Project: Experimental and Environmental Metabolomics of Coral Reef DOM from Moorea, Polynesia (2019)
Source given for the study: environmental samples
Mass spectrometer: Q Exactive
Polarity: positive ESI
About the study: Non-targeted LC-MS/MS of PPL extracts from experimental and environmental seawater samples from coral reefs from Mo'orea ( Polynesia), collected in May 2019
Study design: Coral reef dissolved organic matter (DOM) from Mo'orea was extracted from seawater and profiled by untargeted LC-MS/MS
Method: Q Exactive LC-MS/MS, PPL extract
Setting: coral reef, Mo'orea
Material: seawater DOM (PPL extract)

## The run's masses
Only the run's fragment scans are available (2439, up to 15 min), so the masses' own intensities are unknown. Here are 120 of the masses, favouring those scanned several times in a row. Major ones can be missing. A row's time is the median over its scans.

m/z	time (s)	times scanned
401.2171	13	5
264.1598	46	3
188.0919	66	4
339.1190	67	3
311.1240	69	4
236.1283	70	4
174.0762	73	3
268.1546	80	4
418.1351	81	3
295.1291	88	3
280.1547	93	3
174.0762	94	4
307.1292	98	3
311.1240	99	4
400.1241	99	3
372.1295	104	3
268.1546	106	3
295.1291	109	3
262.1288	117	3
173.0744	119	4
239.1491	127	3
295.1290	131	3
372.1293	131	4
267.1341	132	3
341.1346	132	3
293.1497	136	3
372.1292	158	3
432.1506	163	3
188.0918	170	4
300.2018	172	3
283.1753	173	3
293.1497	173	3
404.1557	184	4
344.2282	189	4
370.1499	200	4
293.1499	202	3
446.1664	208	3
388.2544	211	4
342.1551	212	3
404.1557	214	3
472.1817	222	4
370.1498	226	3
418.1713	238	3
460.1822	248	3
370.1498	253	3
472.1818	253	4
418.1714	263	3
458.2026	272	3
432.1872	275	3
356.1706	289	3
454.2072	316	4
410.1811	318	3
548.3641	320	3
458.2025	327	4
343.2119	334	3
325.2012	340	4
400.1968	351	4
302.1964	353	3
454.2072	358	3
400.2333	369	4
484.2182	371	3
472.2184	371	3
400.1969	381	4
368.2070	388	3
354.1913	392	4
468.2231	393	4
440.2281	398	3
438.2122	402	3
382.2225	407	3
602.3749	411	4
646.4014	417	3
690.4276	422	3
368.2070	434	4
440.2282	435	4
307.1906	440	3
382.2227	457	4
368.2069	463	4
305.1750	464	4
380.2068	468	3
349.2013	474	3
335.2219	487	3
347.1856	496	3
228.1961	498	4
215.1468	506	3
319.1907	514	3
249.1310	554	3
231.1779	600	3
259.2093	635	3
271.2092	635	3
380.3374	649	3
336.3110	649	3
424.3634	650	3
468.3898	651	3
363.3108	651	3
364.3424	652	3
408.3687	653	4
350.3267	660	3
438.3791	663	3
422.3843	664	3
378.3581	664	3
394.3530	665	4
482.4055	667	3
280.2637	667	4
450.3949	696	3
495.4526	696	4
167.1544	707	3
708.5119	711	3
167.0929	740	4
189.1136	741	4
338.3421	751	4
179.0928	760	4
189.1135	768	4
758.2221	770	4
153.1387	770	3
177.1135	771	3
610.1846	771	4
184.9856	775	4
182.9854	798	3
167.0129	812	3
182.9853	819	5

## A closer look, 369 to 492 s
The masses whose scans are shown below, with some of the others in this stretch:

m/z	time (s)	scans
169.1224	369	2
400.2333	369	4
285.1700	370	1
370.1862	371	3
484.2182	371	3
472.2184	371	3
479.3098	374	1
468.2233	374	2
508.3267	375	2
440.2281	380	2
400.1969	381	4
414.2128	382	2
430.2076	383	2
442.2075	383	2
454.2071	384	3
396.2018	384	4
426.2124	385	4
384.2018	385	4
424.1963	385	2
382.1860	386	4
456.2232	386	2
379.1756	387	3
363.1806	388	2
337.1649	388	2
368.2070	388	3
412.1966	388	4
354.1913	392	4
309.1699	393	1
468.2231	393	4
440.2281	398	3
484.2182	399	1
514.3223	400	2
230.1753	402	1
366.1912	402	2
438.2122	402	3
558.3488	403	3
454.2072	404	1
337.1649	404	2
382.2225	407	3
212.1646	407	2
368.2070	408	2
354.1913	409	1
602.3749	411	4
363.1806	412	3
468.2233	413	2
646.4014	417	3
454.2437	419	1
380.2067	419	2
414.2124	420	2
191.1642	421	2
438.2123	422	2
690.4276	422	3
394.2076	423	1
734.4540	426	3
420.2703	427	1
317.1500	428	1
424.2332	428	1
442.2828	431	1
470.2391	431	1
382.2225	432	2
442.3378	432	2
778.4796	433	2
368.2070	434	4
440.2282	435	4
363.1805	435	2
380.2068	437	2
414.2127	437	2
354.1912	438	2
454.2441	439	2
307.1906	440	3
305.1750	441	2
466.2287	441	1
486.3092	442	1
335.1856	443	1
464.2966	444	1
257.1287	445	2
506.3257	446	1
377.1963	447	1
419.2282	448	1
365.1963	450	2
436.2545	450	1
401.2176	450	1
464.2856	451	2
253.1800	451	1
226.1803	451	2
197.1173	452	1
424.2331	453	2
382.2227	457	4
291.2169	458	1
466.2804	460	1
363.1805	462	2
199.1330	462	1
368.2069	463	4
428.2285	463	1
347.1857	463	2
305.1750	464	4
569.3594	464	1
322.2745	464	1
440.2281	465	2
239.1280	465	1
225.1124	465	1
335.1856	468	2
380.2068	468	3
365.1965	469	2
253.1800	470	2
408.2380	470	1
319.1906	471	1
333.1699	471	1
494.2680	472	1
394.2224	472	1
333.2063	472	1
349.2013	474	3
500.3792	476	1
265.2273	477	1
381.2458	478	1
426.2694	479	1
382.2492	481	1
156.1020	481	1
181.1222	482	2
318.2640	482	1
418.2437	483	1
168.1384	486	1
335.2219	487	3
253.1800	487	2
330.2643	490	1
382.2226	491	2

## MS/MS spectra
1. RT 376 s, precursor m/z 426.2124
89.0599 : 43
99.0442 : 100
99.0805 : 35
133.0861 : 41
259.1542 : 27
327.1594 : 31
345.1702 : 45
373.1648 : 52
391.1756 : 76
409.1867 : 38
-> Ion C21H32NO8+, likely [M+NH4]+ of C21H28O8; structure open.
Peak formulas, by exact mass:
  409.1867: C21H29O8+ (NH3 lost)
  391.1756: C21H27O7+ (H2O + NH3 lost)
  373.1648: C21H25O6+ (2 H2O + NH3 lost)
  345.1702: C20H25O5+
  327.1594: C20H23O4+
  259.1542: C13H23O5+
  133.0861: C6H13O3+
  99.0805: C6H11O+
  99.0442: C5H7O2+
  89.0599: C4H9O2+

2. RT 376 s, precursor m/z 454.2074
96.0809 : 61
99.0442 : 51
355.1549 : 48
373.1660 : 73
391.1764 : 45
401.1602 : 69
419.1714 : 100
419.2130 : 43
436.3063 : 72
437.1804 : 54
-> Ion formula C22H32NO9+; adduct and structure open.
Peak formulas, by exact mass:
  437.1804: C22H29O9+ (NH3 lost)
  419.1714: C22H27O8+ (H2O + NH3 lost)
  401.1602: C22H25O7+ (2 H2O + NH3 lost)
  391.1764: C21H27O7+ (CH5NO2 lost)
  373.1660: C21H25O6+
  355.1549: C21H23O5+
  99.0442: C5H7O2+

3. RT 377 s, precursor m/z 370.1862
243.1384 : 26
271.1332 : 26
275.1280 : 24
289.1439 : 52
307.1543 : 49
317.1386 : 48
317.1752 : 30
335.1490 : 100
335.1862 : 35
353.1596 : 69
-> Ion C18H28NO7+, likely [M+NH4]+ of C18H24O7; structure open.
Peak formulas, by exact mass:
  353.1596: C18H25O7+ (NH3 lost)
  335.1490: C18H23O6+ (H2O + NH3 lost)
  317.1386: C18H21O5+ (2 H2O + NH3 lost)
  307.1543: C17H23O5+ (CH5NO2 lost)
  289.1439: C17H21O4+
  275.1280: C16H19O4+
  271.1332: C17H19O3+
  243.1384: C16H19O2+

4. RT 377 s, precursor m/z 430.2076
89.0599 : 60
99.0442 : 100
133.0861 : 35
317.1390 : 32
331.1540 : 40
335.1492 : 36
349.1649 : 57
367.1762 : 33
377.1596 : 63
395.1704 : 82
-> Ion C20H32NO9+, likely [M+NH4]+ of C20H28O9; structure open.
Peak formulas, by exact mass:
  395.1704: C20H27O8+ (H2O + NH3 lost)
  377.1596: C20H25O7+ (2 H2O + NH3 lost)
  367.1762: C19H27O7+ (CH5NO2 lost)
  349.1649: C19H25O6+
  335.1492: C18H23O6+
  331.1540: C19H23O5+
  317.1390: C18H21O5+
  133.0861: C6H13O3+
  99.0442: C5H7O2+
  89.0599: C4H9O2+

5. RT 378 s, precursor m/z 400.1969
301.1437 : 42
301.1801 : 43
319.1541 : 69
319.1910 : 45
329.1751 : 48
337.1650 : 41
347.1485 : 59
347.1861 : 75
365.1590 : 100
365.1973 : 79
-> Ion C19H30NO8+, likely [M+NH4]+ of C19H26O8; structure open.
Peak formulas, by exact mass:
  365.1590: C19H25O7+ (H2O + NH3 lost)
  347.1485: C19H23O6+ (2 H2O + NH3 lost)
  337.1650: C18H25O6+ (CH5NO2 lost)
  319.1541: C18H23O5+
  301.1437: C18H21O4+

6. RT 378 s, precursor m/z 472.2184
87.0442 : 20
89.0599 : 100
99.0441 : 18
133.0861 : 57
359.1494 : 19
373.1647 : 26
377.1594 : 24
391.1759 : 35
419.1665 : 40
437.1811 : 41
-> Ion C22H34NO10+, likely [M+NH4]+ of C22H30O10; structure open.
Peak formulas, by exact mass:
  437.1811: C22H29O9+ (H2O + NH3 lost)
  391.1759: C21H27O7+
  377.1594: C20H25O7+
  373.1647: C21H25O6+
  359.1494: C20H23O6+
  133.0861: C6H13O3+
  99.0441: C5H7O2+
  89.0599: C4H9O2+
  87.0442: C4H7O2+

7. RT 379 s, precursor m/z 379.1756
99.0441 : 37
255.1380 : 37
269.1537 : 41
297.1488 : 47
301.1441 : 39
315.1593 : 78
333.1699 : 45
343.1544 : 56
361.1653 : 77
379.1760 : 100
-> Ion formula C20H27O7+; adduct and structure open.
Peak formulas, by exact mass:
  379.1760: C20H27O7+ (precursor)
  361.1653: C20H25O6+ (H2O lost)
  343.1544: C20H23O5+ (2 H2O lost)
  333.1699: C19H25O5+ (CH2O2 lost)
  315.1593: C19H23O4+ (CH2O2 + H2O lost)
  301.1441: C18H21O4+ (C2H6O3 lost)
  297.1488: C19H21O3+
  269.1537: C18H21O2+
  255.1380: C17H19O2+
  99.0441: C5H7O2+

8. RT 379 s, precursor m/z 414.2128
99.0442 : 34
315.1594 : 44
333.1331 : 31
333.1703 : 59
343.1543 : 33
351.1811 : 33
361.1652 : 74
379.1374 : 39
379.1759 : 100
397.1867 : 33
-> Ion C20H32NO8+, likely [M+NH4]+ of C20H28O8; structure open.
Peak formulas, by exact mass:
  397.1867: C20H29O8+ (NH3 lost)
  379.1759: C20H27O7+ (H2O + NH3 lost)
  361.1652: C20H25O6+ (2 H2O + NH3 lost)
  351.1811: C19H27O6+ (CH5NO2 lost)
  343.1543: C20H23O5+
  333.1703: C19H25O5+
  333.1331: C18H21O6+
  315.1594: C19H23O4+
  99.0442: C5H7O2+

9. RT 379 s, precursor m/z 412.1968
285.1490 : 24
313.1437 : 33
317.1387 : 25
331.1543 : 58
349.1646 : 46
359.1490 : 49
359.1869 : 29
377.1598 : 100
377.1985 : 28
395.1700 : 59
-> Ion C20H30NO8+, likely [M+NH4]+ of C20H26O8; structure open.
Peak formulas, by exact mass:
  395.1700: C20H27O8+ (NH3 lost)
  377.1598: C20H25O7+ (H2O + NH3 lost)
  359.1490: C20H23O6+ (2 H2O + NH3 lost)
  349.1646: C19H25O6+ (CH5NO2 lost)
  331.1543: C19H23O5+
  317.1387: C18H21O5+
  313.1437: C19H21O4+
  285.1490: C18H21O3+

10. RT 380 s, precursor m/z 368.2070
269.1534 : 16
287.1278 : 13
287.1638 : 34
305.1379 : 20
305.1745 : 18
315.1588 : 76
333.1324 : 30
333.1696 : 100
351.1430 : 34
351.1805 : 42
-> Ion C19H30NO6+, likely [M+NH4]+ of C19H26O6; structure open.
Peak formulas, by exact mass:
  351.1805: C19H27O6+ (NH3 lost)
  333.1696: C19H25O5+ (H2O + NH3 lost)
  315.1588: C19H23O4+ (2 H2O + NH3 lost)
  305.1745: C18H25O4+ (CH5NO2 lost)
  305.1379: C17H21O5+
  287.1638: C18H23O3+
  287.1278: C17H19O4+
  269.1534: C18H21O2+

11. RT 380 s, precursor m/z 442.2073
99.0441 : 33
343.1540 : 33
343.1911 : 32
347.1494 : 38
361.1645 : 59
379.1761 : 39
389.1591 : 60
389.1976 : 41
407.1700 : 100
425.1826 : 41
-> Ion C21H32NO9+, likely [M+NH4]+ of C21H28O9; structure open.
Peak formulas, by exact mass:
  407.1700: C21H27O8+ (H2O + NH3 lost)
  389.1591: C21H25O7+ (2 H2O + NH3 lost)
  379.1761: C20H27O7+ (CH5NO2 lost)
  361.1645: C20H25O6+
  347.1494: C19H23O6+
  343.1540: C20H23O5+
  99.0441: C5H7O2+

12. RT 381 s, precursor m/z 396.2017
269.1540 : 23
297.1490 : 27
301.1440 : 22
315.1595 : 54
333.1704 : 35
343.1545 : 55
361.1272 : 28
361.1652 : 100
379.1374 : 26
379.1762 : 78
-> Ion C20H30NO7+, likely [M+NH4]+ of C20H26O7; structure open.
Peak formulas, by exact mass:
  379.1762: C20H27O7+ (NH3 lost)
  361.1652: C20H25O6+ (H2O + NH3 lost)
  343.1545: C20H23O5+ (2 H2O + NH3 lost)
  333.1704: C19H25O5+ (CH5NO2 lost)
  315.1595: C19H23O4+
  301.1440: C18H21O4+
  297.1490: C19H21O3+
  269.1540: C18H21O2+

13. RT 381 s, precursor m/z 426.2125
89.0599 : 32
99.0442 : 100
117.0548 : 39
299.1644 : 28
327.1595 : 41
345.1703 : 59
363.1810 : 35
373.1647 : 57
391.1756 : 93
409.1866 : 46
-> Ion C21H32NO8+, likely [M+NH4]+ of C21H28O8; structure open.
Peak formulas, by exact mass:
  409.1866: C21H29O8+ (NH3 lost)
  391.1756: C21H27O7+ (H2O + NH3 lost)
  373.1647: C21H25O6+ (2 H2O + NH3 lost)
  363.1810: C20H27O6+ (CH5NO2 lost)
  345.1703: C20H25O5+
  327.1595: C20H23O4+
  299.1644: C19H23O3+
  117.0548: C5H9O3+
  99.0442: C5H7O2+
  89.0599: C4H9O2+

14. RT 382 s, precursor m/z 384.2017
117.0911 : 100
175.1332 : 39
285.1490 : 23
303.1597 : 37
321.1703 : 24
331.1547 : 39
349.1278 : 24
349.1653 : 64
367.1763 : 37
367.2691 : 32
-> Ion C19H30NO7+, likely [M+NH4]+ of C19H26O7; structure open.
Peak formulas, by exact mass:
  367.1763: C19H27O7+ (NH3 lost)
  349.1653: C19H25O6+ (H2O + NH3 lost)
  331.1547: C19H23O5+ (2 H2O + NH3 lost)
  321.1703: C18H25O5+ (CH5NO2 lost)
  303.1597: C18H23O4+
  285.1490: C18H21O3+
  175.1332: C9H19O3+
  117.0911: C6H13O2+

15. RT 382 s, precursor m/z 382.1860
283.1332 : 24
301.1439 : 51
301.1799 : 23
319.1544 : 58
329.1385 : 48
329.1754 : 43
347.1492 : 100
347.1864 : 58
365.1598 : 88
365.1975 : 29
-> Ion C19H28NO7+, likely [M+NH4]+ of C19H24O7; structure open.
Peak formulas, by exact mass:
  365.1598: C19H25O7+ (NH3 lost)
  347.1492: C19H23O6+ (H2O + NH3 lost)
  329.1385: C19H21O5+ (2 H2O + NH3 lost)
  319.1544: C18H23O5+ (CH5NO2 lost)
  301.1439: C18H21O4+
  283.1332: C18H19O3+

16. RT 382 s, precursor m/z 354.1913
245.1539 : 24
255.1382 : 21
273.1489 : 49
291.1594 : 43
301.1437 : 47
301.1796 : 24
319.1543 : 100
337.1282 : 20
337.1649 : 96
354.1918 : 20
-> Ion C18H28NO6+, likely [M+NH4]+ of C18H24O6; structure open.
Peak formulas, by exact mass:
  354.1918: C18H28NO6+ (precursor)
  337.1649: C18H25O6+ (NH3 lost)
  319.1543: C18H23O5+ (H2O + NH3 lost)
  301.1437: C18H21O4+ (2 H2O + NH3 lost)
  291.1594: C17H23O4+ (CH5NO2 lost)
  273.1489: C17H21O3+
  255.1382: C17H19O2+
  245.1539: C16H21O2+

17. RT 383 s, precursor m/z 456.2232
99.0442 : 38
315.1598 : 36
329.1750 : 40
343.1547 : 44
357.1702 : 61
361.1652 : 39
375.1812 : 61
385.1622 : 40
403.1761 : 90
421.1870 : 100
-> Ion C22H34NO9+, likely [M+NH4]+ of C22H30O9; structure open.
Peak formulas, by exact mass:
  421.1870: C22H29O8+ (H2O + NH3 lost)
  403.1761: C22H27O7+ (2 H2O + NH3 lost)
  375.1812: C21H27O6+
  361.1652: C20H25O6+
  357.1702: C21H25O5+
  343.1547: C20H23O5+
  329.1750: C20H25O4+
  315.1598: C19H23O4+
  99.0442: C5H7O2+

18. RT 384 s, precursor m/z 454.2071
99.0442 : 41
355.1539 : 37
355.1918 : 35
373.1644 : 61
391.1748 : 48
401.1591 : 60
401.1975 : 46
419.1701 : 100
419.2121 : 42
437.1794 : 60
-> Ion C22H32NO9+, likely [M+NH4]+ of C22H28O9; structure open.
Peak formulas, by exact mass:
  419.1701: C22H27O8+ (H2O + NH3 lost)
  401.1591: C22H25O7+ (2 H2O + NH3 lost)
  391.1748: C21H27O7+ (CH5NO2 lost)
  373.1644: C21H25O6+
  355.1539: C21H23O5+
  99.0442: C5H7O2+

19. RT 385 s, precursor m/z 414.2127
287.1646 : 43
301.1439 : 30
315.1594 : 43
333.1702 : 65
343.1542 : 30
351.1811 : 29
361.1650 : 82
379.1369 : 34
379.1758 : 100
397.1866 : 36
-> Ion C20H32NO8+, likely [M+NH4]+ of C20H28O8; structure open.
Peak formulas, by exact mass:
  397.1866: C20H29O8+ (NH3 lost)
  379.1758: C20H27O7+ (H2O + NH3 lost)
  361.1650: C20H25O6+ (2 H2O + NH3 lost)
  351.1811: C19H27O6+ (CH5NO2 lost)
  343.1542: C20H23O5+
  333.1702: C19H25O5+
  315.1594: C19H23O4+
  301.1439: C18H21O4+
  287.1646: C18H23O3+

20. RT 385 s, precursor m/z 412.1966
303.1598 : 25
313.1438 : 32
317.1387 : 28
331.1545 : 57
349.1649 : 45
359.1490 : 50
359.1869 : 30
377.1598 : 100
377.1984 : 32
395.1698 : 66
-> Ion C20H30NO8+, likely [M+NH4]+ of C20H26O8; structure open.
Peak formulas, by exact mass:
  395.1698: C20H27O8+ (NH3 lost)
  377.1598: C20H25O7+ (H2O + NH3 lost)
  359.1490: C20H23O6+ (2 H2O + NH3 lost)
  349.1649: C19H25O6+ (CH5NO2 lost)
  331.1545: C19H23O5+
  317.1387: C18H21O5+
  313.1438: C19H21O4+
  303.1598: C18H23O4+

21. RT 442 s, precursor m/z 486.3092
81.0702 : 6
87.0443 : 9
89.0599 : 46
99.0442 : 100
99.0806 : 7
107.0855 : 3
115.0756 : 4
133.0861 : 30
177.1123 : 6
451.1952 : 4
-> By mass alone: 133.0861 C6H13O3+, 99.0806 C6H11O+, 99.0442 C5H7O2+, 89.0599 C4H9O2+, 87.0443 C4H7O2+, 81.0702 C6H9+. Possible markers: 133.0861 (polyethylene glycol unit), 89.0599 (polyethylene glycol unit). Formula: undetermined. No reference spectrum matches.

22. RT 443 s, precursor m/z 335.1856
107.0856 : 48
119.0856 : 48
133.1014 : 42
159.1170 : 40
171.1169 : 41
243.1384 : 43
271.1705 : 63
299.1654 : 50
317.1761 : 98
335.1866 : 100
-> Ion formula C19H27O5+; adduct and structure open.
Peak formulas, by exact mass:
  335.1866: C19H27O5+ (precursor)
  299.1654: C19H23O3+ (2 H2O lost)
  271.1705: C18H23O2+ (CH2O2 + H2O lost)
  243.1384: C16H19O2+ (C3H8O3 lost)
  171.1169: C13H15+
  159.1170: C12H15+
  133.1014: C10H13+
  119.0856: C9H11+
  107.0856: C8H11+

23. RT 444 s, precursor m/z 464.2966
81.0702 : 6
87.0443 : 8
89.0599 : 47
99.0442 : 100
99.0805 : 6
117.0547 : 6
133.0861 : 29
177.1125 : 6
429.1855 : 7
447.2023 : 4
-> By mass alone: 133.0861 C6H13O3+, 117.0547 C5H9O3+, 99.0805 C6H11O+, 99.0442 C5H7O2+, 89.0599 C4H9O2+, 87.0443 C4H7O2+, 81.0702 C6H9+. Possible markers: 133.0861 (polyethylene glycol unit), 89.0599 (polyethylene glycol unit). Formula: undetermined. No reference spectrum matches.

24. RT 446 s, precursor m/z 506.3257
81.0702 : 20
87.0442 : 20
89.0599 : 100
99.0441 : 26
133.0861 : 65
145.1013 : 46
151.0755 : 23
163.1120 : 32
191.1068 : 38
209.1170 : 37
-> By mass alone: 163.1120 C11H15O+, 151.0755 C9H11O2+, 145.1013 C11H13+, 133.0861 C6H13O3+, 99.0441 C5H7O2+, 89.0599 C4H9O2+, 87.0442 C4H7O2+, 81.0702 C6H9+. Possible markers: 133.0861 (polyethylene glycol unit), 89.0599 (polyethylene glycol unit). Formula: undetermined. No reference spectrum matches.

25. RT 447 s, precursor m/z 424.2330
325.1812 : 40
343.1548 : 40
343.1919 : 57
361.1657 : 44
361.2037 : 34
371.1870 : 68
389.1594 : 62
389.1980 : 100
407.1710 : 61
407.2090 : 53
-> Ion C22H34NO7+, likely [M+NH4]+ of C22H30O7; structure open.

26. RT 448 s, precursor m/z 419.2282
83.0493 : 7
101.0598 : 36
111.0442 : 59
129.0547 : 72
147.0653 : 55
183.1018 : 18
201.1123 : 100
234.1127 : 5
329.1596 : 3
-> [M+H]+ of C20H34O9. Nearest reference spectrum (AA-BD)2 linear, O=C(O)CCCCC(=O)OCCCCOC(=O)CCCCC(=O)OCCCCO; the fit is partial, so an isomer is as likely.
Peak formulas, by exact mass:
  329.1596: C16H25O7+ (C4H10O2 lost)
  201.1123: C10H17O4+
  183.1018: C10H15O3+
  147.0653: C6H11O4+
  129.0547: C6H9O3+
  111.0442: C6H7O2+
  101.0598: C5H9O2+
  83.0493: C5H7O+

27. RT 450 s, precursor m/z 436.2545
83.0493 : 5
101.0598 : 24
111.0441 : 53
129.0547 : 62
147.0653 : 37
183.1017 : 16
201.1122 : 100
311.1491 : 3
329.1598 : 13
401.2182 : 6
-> Elutes with scan 26, and together they fit one molecule, C20H34O9, as [M+H]+ there and [M+NH4]+ here. Tentatively (AA-BD)2 linear, O=C(O)CCCCC(=O)OCCCCOC(=O)CCCCC(=O)OCCCCO (C20H34O9, [M+NH4]+). Likely class: Hydroxy acids and derivatives.
Structure candidates for C20H34O9 [M+NH4]+, most likely first:
  (AA-BD)2 linear, O=C(O)CCCCC(=O)OCCCCOC(=O)CCCCC(=O)OCCCCO: 0.63
  other: 0.37
Peak formulas, by exact mass:
  401.2182: C20H33O8+ (H2O + NH3 lost)
  201.1122: C10H17O4+
  183.1017: C10H15O3+
  147.0653: C6H11O4+
  129.0547: C6H9O3+
  111.0441: C6H7O2+
  101.0598: C5H9O2+
  83.0493: C5H7O+

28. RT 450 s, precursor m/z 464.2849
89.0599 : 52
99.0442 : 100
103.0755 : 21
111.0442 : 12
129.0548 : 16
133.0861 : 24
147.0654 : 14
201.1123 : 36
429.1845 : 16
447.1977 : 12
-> Ion C22H42NO9+, likely [M+NH4]+ of C22H38O9; structure open.
Peak formulas, by exact mass:
  201.1123: C10H17O4+
  147.0654: C6H11O4+
  133.0861: C6H13O3+
  129.0548: C6H9O3+
  111.0442: C6H7O2+
  103.0755: C5H11O2+
  99.0442: C5H7O2+
  89.0599: C4H9O2+

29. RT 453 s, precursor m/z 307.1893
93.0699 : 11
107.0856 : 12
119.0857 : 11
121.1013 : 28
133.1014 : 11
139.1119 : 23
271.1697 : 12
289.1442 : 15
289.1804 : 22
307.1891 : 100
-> By mass alone: 139.1119 C9H15O+, 133.1014 C10H13+, 121.1013 C9H13+, 119.0857 C9H11+, 107.0856 C8H11+, 93.0699 C7H9+. Formula: undetermined. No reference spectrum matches.

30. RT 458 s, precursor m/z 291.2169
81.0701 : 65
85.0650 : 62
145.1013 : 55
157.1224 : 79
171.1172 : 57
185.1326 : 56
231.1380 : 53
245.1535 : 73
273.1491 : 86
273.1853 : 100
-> Best ion formula, uncertain: C15H31O5+. A better scan would help confirm this.
Peak formulas, by exact mass:
  157.1224: C9H17O2+
  145.1013: C11H13+
  85.0650: C5H9O+
  81.0701: C6H9+

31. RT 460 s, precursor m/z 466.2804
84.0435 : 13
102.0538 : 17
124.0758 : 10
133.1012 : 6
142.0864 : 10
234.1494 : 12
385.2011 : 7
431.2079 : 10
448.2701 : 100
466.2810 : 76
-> Ion C25H40NO7+, likely [M+H]+ of C25H39NO7; structure open.
Peak formulas, by exact mass:
  466.2810: C25H40NO7+ (precursor)
  448.2701: C25H38NO6+ (H2O lost)
  385.2011: C23H29O5+
  234.1494: C14H20NO2+
  142.0864: C7H12NO2+
  133.1012: C10H13+
  124.0758: C7H10NO+
  84.0435: C4H6NO+

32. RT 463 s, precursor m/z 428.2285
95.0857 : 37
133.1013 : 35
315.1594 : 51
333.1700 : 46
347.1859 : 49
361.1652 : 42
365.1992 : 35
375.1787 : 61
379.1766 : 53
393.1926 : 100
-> Ion C21H34NO8+, likely [M+NH4]+ of C21H30O8; structure open.
Peak formulas, by exact mass:
  379.1766: C20H27O7+
  361.1652: C20H25O6+
  347.1859: C20H27O5+
  333.1700: C19H25O5+
  315.1594: C19H23O4+
  133.1013: C10H13+
  95.0857: C7H11+

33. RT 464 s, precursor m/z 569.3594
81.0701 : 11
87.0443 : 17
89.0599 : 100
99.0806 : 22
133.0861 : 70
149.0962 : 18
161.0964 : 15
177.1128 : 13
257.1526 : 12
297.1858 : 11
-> By mass alone: 149.0962 C10H13O+, 133.0861 C6H13O3+, 99.0806 C6H11O+, 89.0599 C4H9O2+, 87.0443 C4H7O2+, 81.0701 C6H9+. Possible markers: 133.0861 (polyethylene glycol unit), 89.0599 (polyethylene glycol unit). Formula: undetermined. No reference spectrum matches.

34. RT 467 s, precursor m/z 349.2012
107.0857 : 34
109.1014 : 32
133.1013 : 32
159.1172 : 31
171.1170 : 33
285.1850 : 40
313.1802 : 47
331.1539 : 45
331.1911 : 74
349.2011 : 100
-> Ion C20H29O5+, likely [M+H]+ of C20H28O5; structure open.
Peak formulas, by exact mass:
  349.2011: C20H29O5+ (precursor)
  331.1911: C20H27O4+ (H2O lost)
  313.1802: C20H25O3+ (2 H2O lost)
  285.1850: C19H25O2+ (CH2O2 + H2O lost)
  171.1170: C13H15+
  159.1172: C12H15+
  133.1013: C10H13+
  109.1014: C8H13+
  107.0857: C8H11+

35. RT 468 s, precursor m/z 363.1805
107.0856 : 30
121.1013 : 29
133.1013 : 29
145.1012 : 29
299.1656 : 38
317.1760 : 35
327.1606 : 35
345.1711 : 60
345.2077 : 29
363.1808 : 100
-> Ion C20H27O6+, likely [M+H]+ of C20H26O6; structure open.
Peak formulas, by exact mass:
  363.1808: C20H27O6+ (precursor)
  317.1760: C19H25O4+ (CH2O2 lost)
  145.1012: C11H13+
  133.1013: C10H13+
  121.1013: C9H13+
  107.0856: C8H11+

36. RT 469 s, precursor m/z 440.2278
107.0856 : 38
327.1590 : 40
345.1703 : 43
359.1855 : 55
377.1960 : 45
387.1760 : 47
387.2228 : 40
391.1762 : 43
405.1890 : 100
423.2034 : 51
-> Ion C22H34NO8+, likely [M+NH4]+ of C22H30O8; structure open.
Peak formulas, by exact mass:
  391.1762: C21H27O7+
  377.1960: C21H29O6+ (CH5NO2 lost)
  359.1855: C21H27O5+
  345.1703: C20H25O5+
  327.1590: C20H23O4+
  107.0856: C8H11+

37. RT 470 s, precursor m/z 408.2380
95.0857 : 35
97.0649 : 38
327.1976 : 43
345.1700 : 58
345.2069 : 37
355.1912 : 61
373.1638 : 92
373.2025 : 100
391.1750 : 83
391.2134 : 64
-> Ion formula C22H34NO6+; adduct and structure open.
Peak formulas, by exact mass:
  355.1912: C22H27O4+ (2 H2O + NH3 lost)
  345.2069: C21H29O4+ (CH5NO2 lost)
  345.1700: C20H25O5+
  97.0649: C6H9O+
  95.0857: C7H11+

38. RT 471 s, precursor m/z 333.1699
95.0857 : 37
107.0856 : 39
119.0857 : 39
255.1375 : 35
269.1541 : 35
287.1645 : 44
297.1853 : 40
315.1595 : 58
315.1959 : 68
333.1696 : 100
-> Ion formula C19H25O5+; adduct and structure open.
Peak formulas, by exact mass:
  333.1696: C19H25O5+ (precursor)
  315.1595: C19H23O4+ (H2O lost)
  287.1645: C18H23O3+ (CH2O2 lost)
  269.1541: C18H21O2+ (CH2O2 + H2O lost)
  255.1375: C17H19O2+ (C2H6O3 lost)
  119.0857: C9H11+
  107.0856: C8H11+
  95.0857: C7H11+

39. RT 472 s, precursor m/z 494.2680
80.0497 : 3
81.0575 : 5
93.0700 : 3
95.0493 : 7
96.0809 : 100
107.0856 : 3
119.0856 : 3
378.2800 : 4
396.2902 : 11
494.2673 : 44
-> Mass differences fit H3PO4 to 396.2902. By mass alone: 96.0809 C6H10N+, 95.0493 C6H7O+. Formula candidates: C26H41NO6P+ 0.42. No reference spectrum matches.

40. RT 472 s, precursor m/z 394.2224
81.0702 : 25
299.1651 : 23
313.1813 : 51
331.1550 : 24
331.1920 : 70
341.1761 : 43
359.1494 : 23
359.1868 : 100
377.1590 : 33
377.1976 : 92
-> Ion C21H32NO6+, likely [M+NH4]+ of C21H28O6; structure open.

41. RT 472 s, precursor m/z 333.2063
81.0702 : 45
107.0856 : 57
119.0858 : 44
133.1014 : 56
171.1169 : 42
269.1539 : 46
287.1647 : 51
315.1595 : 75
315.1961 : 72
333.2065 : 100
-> Ion formula C20H29O4+; adduct and structure open.
Peak formulas, by exact mass:
  333.2065: C20H29O4+ (precursor)
  315.1961: C20H27O3+ (H2O lost)
  287.1647: C18H23O3+ (C2H6O lost)
  269.1539: C18H21O2+
  171.1169: C13H15+
  133.1014: C10H13+
  119.0858: C9H11+
  107.0856: C8H11+
  81.0702: C6H9+

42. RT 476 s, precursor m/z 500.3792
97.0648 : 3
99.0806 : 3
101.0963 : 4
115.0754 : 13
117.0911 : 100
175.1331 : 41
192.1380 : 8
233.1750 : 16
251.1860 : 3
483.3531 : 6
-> Likely PPG (8), CC(O)COC(C)COC(C)COC(C)COC(C)COC(C)COC(C)COC(C)CO (C24H50O9, [M+NH4]+).
Structure candidates for C24H50O9 [M+NH4]+, most likely first:
  PPG (8), CC(O)COC(C)COC(C)COC(C)COC(C)COC(C)COC(C)COC(C)CO: 0.76
  OCCCOCCCOCCCOCCCOCCCOCCCOCCCOCCCO: 0.05
  CC(O)COC(C)COC(C)COC(C)COCC(C)OCC(C)OCC(C)OCC(C)O: 0.04
  other: 0.15
Peak formulas, by exact mass:
  483.3531: C24H51O9+ (NH3 lost)
  233.1750: C12H25O4+
  192.1380: C12H18NO+
  175.1331: C9H19O3+
  117.0911: C6H13O2+
  115.0754: C6H11O2+
  101.0963: C6H13O+

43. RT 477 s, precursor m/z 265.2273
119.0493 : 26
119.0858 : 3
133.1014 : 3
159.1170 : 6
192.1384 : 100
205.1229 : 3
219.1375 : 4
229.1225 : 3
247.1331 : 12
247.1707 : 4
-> Best ion formula, uncertain: C16H29N2O+. The call may need more than this one scan.
Peak formulas, by exact mass:
  192.1384: C12H18NO+ (C4H11N lost)
  119.0493: C8H7O+

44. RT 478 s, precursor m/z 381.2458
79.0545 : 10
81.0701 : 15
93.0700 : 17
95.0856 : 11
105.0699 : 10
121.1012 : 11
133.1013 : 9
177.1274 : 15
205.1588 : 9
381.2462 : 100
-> By mass alone: 133.1013 C10H13+, 121.1012 C9H13+, 105.0699 C8H9+, 95.0856 C7H11+, 93.0700 C7H9+, 81.0701 C6H9+, 79.0545 C6H7+. Formula candidates: C22H37O3S+ 0.41. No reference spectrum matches.

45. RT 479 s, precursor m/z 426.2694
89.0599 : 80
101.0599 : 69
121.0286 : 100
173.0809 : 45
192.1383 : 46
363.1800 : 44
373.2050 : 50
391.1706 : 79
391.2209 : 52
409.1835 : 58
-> By mass alone: 173.0809 C8H13O4+, 101.0599 C5H9O2+, 89.0599 C4H9O2+. Possible markers: 89.0599 (polyethylene glycol unit). Formula: undetermined. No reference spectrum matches.

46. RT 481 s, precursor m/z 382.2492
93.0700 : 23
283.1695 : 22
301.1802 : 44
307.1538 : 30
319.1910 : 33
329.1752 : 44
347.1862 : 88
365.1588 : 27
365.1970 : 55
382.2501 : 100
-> By mass alone: 93.0700 C7H9+. Formula: undetermined. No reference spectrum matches.

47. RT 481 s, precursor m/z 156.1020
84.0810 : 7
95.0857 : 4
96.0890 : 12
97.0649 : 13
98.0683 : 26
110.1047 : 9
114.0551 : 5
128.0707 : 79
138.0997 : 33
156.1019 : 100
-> Ion C8H14NO2+, likely [M+H]+ of C8H13NO2; structure open.
Peak formulas, by exact mass:
  156.1019: C8H14NO2+ (precursor)
  128.0707: C6H10NO2+ (C2H4 lost)
  114.0551: C5H8NO2+ (C3H6 lost)
  97.0649: C6H9O+ (C2H5NO lost)
  95.0857: C7H11+ (CH3NO2 lost)
  84.0810: C5H10N+ (C3H4O2 lost)

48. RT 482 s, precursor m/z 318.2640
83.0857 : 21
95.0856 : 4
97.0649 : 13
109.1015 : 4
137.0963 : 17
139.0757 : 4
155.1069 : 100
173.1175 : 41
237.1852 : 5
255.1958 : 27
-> Best ion formula, uncertain: C17H36NO4+.
Peak formulas, by exact mass:
  255.1958: C15H27O3+
  237.1852: C15H25O2+
  173.1175: C9H17O3+
  155.1069: C9H15O2+
  137.0963: C9H13O+
  97.0649: C6H9O+
  95.0856: C7H11+
  83.0857: C6H11+

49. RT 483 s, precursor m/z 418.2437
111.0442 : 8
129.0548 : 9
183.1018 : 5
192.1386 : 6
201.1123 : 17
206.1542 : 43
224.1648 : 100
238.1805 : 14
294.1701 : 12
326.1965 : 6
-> Best ion formula, uncertain: C20H36NO8+.
Peak formulas, by exact mass:
  326.1965: C17H28NO5+ (C3H8O3 lost)
  238.1805: C14H24NO2+
  224.1648: C13H22NO2+
  206.1542: C13H20NO+
  201.1123: C10H17O4+
  192.1386: C12H18NO+
  183.1018: C10H15O3+
  129.0548: C6H9O3+
  111.0442: C6H7O2+

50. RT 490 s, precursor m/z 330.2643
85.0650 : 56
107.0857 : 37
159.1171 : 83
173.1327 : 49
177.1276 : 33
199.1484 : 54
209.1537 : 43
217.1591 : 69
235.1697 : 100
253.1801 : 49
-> Ion C18H36NO4+, likely [M+NH4]+ of C18H32O4; structure open.
Peak formulas, by exact mass:
  253.1801: C15H25O3+
  235.1697: C15H23O2+
  217.1591: C15H21O+
  199.1484: C15H19+
  177.1276: C12H17O+
  173.1327: C13H17+
  159.1171: C12H15+
  107.0857: C8H11+
  85.0650: C5H9O+

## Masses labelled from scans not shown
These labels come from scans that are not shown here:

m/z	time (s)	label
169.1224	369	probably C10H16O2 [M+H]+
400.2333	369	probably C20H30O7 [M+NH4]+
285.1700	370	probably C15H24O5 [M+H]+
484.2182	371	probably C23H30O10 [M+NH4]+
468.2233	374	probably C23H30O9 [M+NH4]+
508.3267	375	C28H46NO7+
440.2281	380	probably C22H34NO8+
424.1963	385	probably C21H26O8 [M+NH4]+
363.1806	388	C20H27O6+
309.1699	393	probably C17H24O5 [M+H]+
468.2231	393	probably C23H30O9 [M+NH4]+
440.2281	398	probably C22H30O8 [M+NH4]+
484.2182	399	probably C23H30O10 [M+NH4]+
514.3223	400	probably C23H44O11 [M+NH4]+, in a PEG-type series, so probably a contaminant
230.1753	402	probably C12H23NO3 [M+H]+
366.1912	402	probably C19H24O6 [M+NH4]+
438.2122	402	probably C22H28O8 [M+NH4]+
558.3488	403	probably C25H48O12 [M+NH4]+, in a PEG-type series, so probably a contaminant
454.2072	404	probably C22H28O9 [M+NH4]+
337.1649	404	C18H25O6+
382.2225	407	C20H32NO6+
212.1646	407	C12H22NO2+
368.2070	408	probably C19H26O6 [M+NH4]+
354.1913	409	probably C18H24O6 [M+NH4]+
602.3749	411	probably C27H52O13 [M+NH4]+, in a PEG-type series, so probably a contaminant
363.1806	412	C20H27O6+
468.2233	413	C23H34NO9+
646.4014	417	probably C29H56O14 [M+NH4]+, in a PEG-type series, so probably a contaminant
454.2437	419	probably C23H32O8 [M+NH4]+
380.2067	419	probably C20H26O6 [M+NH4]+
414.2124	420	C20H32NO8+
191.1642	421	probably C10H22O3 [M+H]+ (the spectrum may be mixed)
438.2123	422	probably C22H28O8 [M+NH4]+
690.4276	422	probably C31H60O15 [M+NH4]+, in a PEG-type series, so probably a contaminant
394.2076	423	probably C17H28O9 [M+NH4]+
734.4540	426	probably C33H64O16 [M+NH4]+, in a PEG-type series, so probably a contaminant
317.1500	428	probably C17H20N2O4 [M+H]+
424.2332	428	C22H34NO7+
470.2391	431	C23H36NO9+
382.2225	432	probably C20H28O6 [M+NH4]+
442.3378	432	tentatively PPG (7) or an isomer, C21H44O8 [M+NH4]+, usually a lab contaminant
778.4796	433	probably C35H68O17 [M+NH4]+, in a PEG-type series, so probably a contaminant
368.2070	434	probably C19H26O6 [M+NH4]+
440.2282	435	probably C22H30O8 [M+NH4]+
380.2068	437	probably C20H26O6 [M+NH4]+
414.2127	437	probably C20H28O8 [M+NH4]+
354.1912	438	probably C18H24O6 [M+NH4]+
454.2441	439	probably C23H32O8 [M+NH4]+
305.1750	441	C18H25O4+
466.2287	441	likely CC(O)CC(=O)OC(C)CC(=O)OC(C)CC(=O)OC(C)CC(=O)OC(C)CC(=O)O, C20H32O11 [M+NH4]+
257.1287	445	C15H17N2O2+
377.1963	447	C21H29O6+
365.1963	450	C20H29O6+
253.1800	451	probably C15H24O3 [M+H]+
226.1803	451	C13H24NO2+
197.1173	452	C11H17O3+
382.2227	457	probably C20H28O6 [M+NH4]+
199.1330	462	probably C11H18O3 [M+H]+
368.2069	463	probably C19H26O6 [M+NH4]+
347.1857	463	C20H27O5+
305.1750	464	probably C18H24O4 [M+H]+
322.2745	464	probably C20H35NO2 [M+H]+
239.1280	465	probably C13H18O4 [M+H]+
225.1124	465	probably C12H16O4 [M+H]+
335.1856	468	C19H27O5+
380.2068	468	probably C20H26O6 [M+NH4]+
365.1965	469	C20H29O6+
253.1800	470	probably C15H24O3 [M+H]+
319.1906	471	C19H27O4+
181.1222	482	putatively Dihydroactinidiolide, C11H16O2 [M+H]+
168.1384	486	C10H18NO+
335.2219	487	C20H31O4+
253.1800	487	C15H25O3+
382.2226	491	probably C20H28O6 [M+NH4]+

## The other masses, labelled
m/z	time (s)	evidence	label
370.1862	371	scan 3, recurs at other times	probably C18H24O7 [M+NH4]+ (perhaps background, or a peak's tail)
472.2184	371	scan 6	probably C22H30O10 [M+NH4]+
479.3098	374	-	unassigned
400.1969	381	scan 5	probably C19H26O8 [M+NH4]+
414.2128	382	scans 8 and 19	probably C20H28O8 [M+NH4]+
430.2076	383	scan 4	probably C20H28O9 [M+NH4]+
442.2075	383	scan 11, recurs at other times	probably C21H28O9 [M+NH4]+ (perhaps background, or a peak's tail)
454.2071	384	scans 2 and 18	probably C22H28O9 [M+NH4]+
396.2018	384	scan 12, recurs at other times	probably C20H26O7 [M+NH4]+ (perhaps background, or a peak's tail)
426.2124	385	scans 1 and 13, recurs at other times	probably C21H28O8 [M+NH4]+ (perhaps background, or a peak's tail)
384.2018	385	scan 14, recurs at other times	probably C19H26O7 [M+NH4]+ (perhaps background, or a peak's tail)
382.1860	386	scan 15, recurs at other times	probably C19H24O7 [M+NH4]+ (perhaps background, or a peak's tail)
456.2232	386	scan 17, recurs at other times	probably C22H30O9 [M+NH4]+ (perhaps background, or a peak's tail)
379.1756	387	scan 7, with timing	probably [M+H-H2O]+ of the molecule that gives 414.2128 (C20H28O8)
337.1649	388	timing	probably [M+H]+ of the molecule that gives 354.1913 (C18H24O6)
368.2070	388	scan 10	probably C19H26O6 [M+NH4]+
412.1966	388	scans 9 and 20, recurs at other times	probably C20H26O8 [M+NH4]+ (perhaps background, or a peak's tail)
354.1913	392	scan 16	probably C18H24O6 [M+NH4]+
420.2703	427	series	likely an ethoxylated polymer, one of a series with steps of C2H4O
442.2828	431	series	likely an ethoxylated polymer, one of a series with steps of C2H4O
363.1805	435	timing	probably [M+H]+ of the molecule that gives 380.2068 (C20H26O6)
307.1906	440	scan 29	unassigned
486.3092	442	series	likely an ethoxylated polymer, one of a series with steps of C2H4O
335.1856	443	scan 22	C19H27O5+
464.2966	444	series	likely an ethoxylated polymer, one of a series with steps of C2H4O
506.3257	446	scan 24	unassigned
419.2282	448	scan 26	tentatively (AA-BD)2 linear or an isomer, C20H34O9 [M+H]+, usually a lab contaminant
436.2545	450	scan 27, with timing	probably [M+NH4]+ of the molecule that gives 419.2282 (tentatively (AA-BD)2 linear or an isomer), usually a lab contaminant
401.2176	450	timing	probably [M+H-H2O]+ of the molecule that gives 419.2282 (tentatively (AA-BD)2 linear or an isomer), usually a lab contaminant
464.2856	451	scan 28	probably C22H38O9 [M+NH4]+
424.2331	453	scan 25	probably C22H30O7 [M+NH4]+
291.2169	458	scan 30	tentatively C15H31O5+
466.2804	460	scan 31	probably C25H39NO7 [M+H]+
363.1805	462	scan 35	probably C20H26O6 [M+H]+
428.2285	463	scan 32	probably C21H30O8 [M+NH4]+
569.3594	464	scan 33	unassigned
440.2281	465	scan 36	probably C22H30O8 [M+NH4]+
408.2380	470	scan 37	C22H34NO6+
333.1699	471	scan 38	C19H25O5+
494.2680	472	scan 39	unassigned
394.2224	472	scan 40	probably C21H28O6 [M+NH4]+
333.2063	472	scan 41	C20H29O4+
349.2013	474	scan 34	probably C20H28O5 [M+H]+
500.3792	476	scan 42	likely PPG (8), C24H50O9 [M+NH4]+, usually a lab contaminant
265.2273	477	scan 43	tentatively C16H29N2O+
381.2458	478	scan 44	unassigned
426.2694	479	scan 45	unassigned
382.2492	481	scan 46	unassigned
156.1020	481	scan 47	probably C8H13NO2 [M+H]+
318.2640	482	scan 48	tentatively C17H36NO4+
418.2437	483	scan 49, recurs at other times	tentatively C20H36NO8+ (perhaps background, or a peak's tail)
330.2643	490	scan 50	probably C18H32O4 [M+NH4]+

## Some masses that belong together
- At 382 s, 2 masses probably come from one molecule, C20H28O8: 414.2128 [M+NH4]+ and 379.1756 [M+H-H2O]+.
- At 392 s, 2 masses probably come from one molecule, C18H24O6: 354.1913 [M+NH4]+ and 337.1649 [M+H]+.
- At 437 s, 2 masses probably come from one molecule, C20H26O6: 380.2068 [M+NH4]+ and 363.1805 [M+H]+.
- At 448 s, 3 masses probably come from one molecule, tentatively (AA-BD)2 linear or an isomer (C20H34O9), usually a lab contaminant: 419.2282 [M+H]+, 436.2545 [M+NH4]+ and 401.2176 [M+H-H2O]+.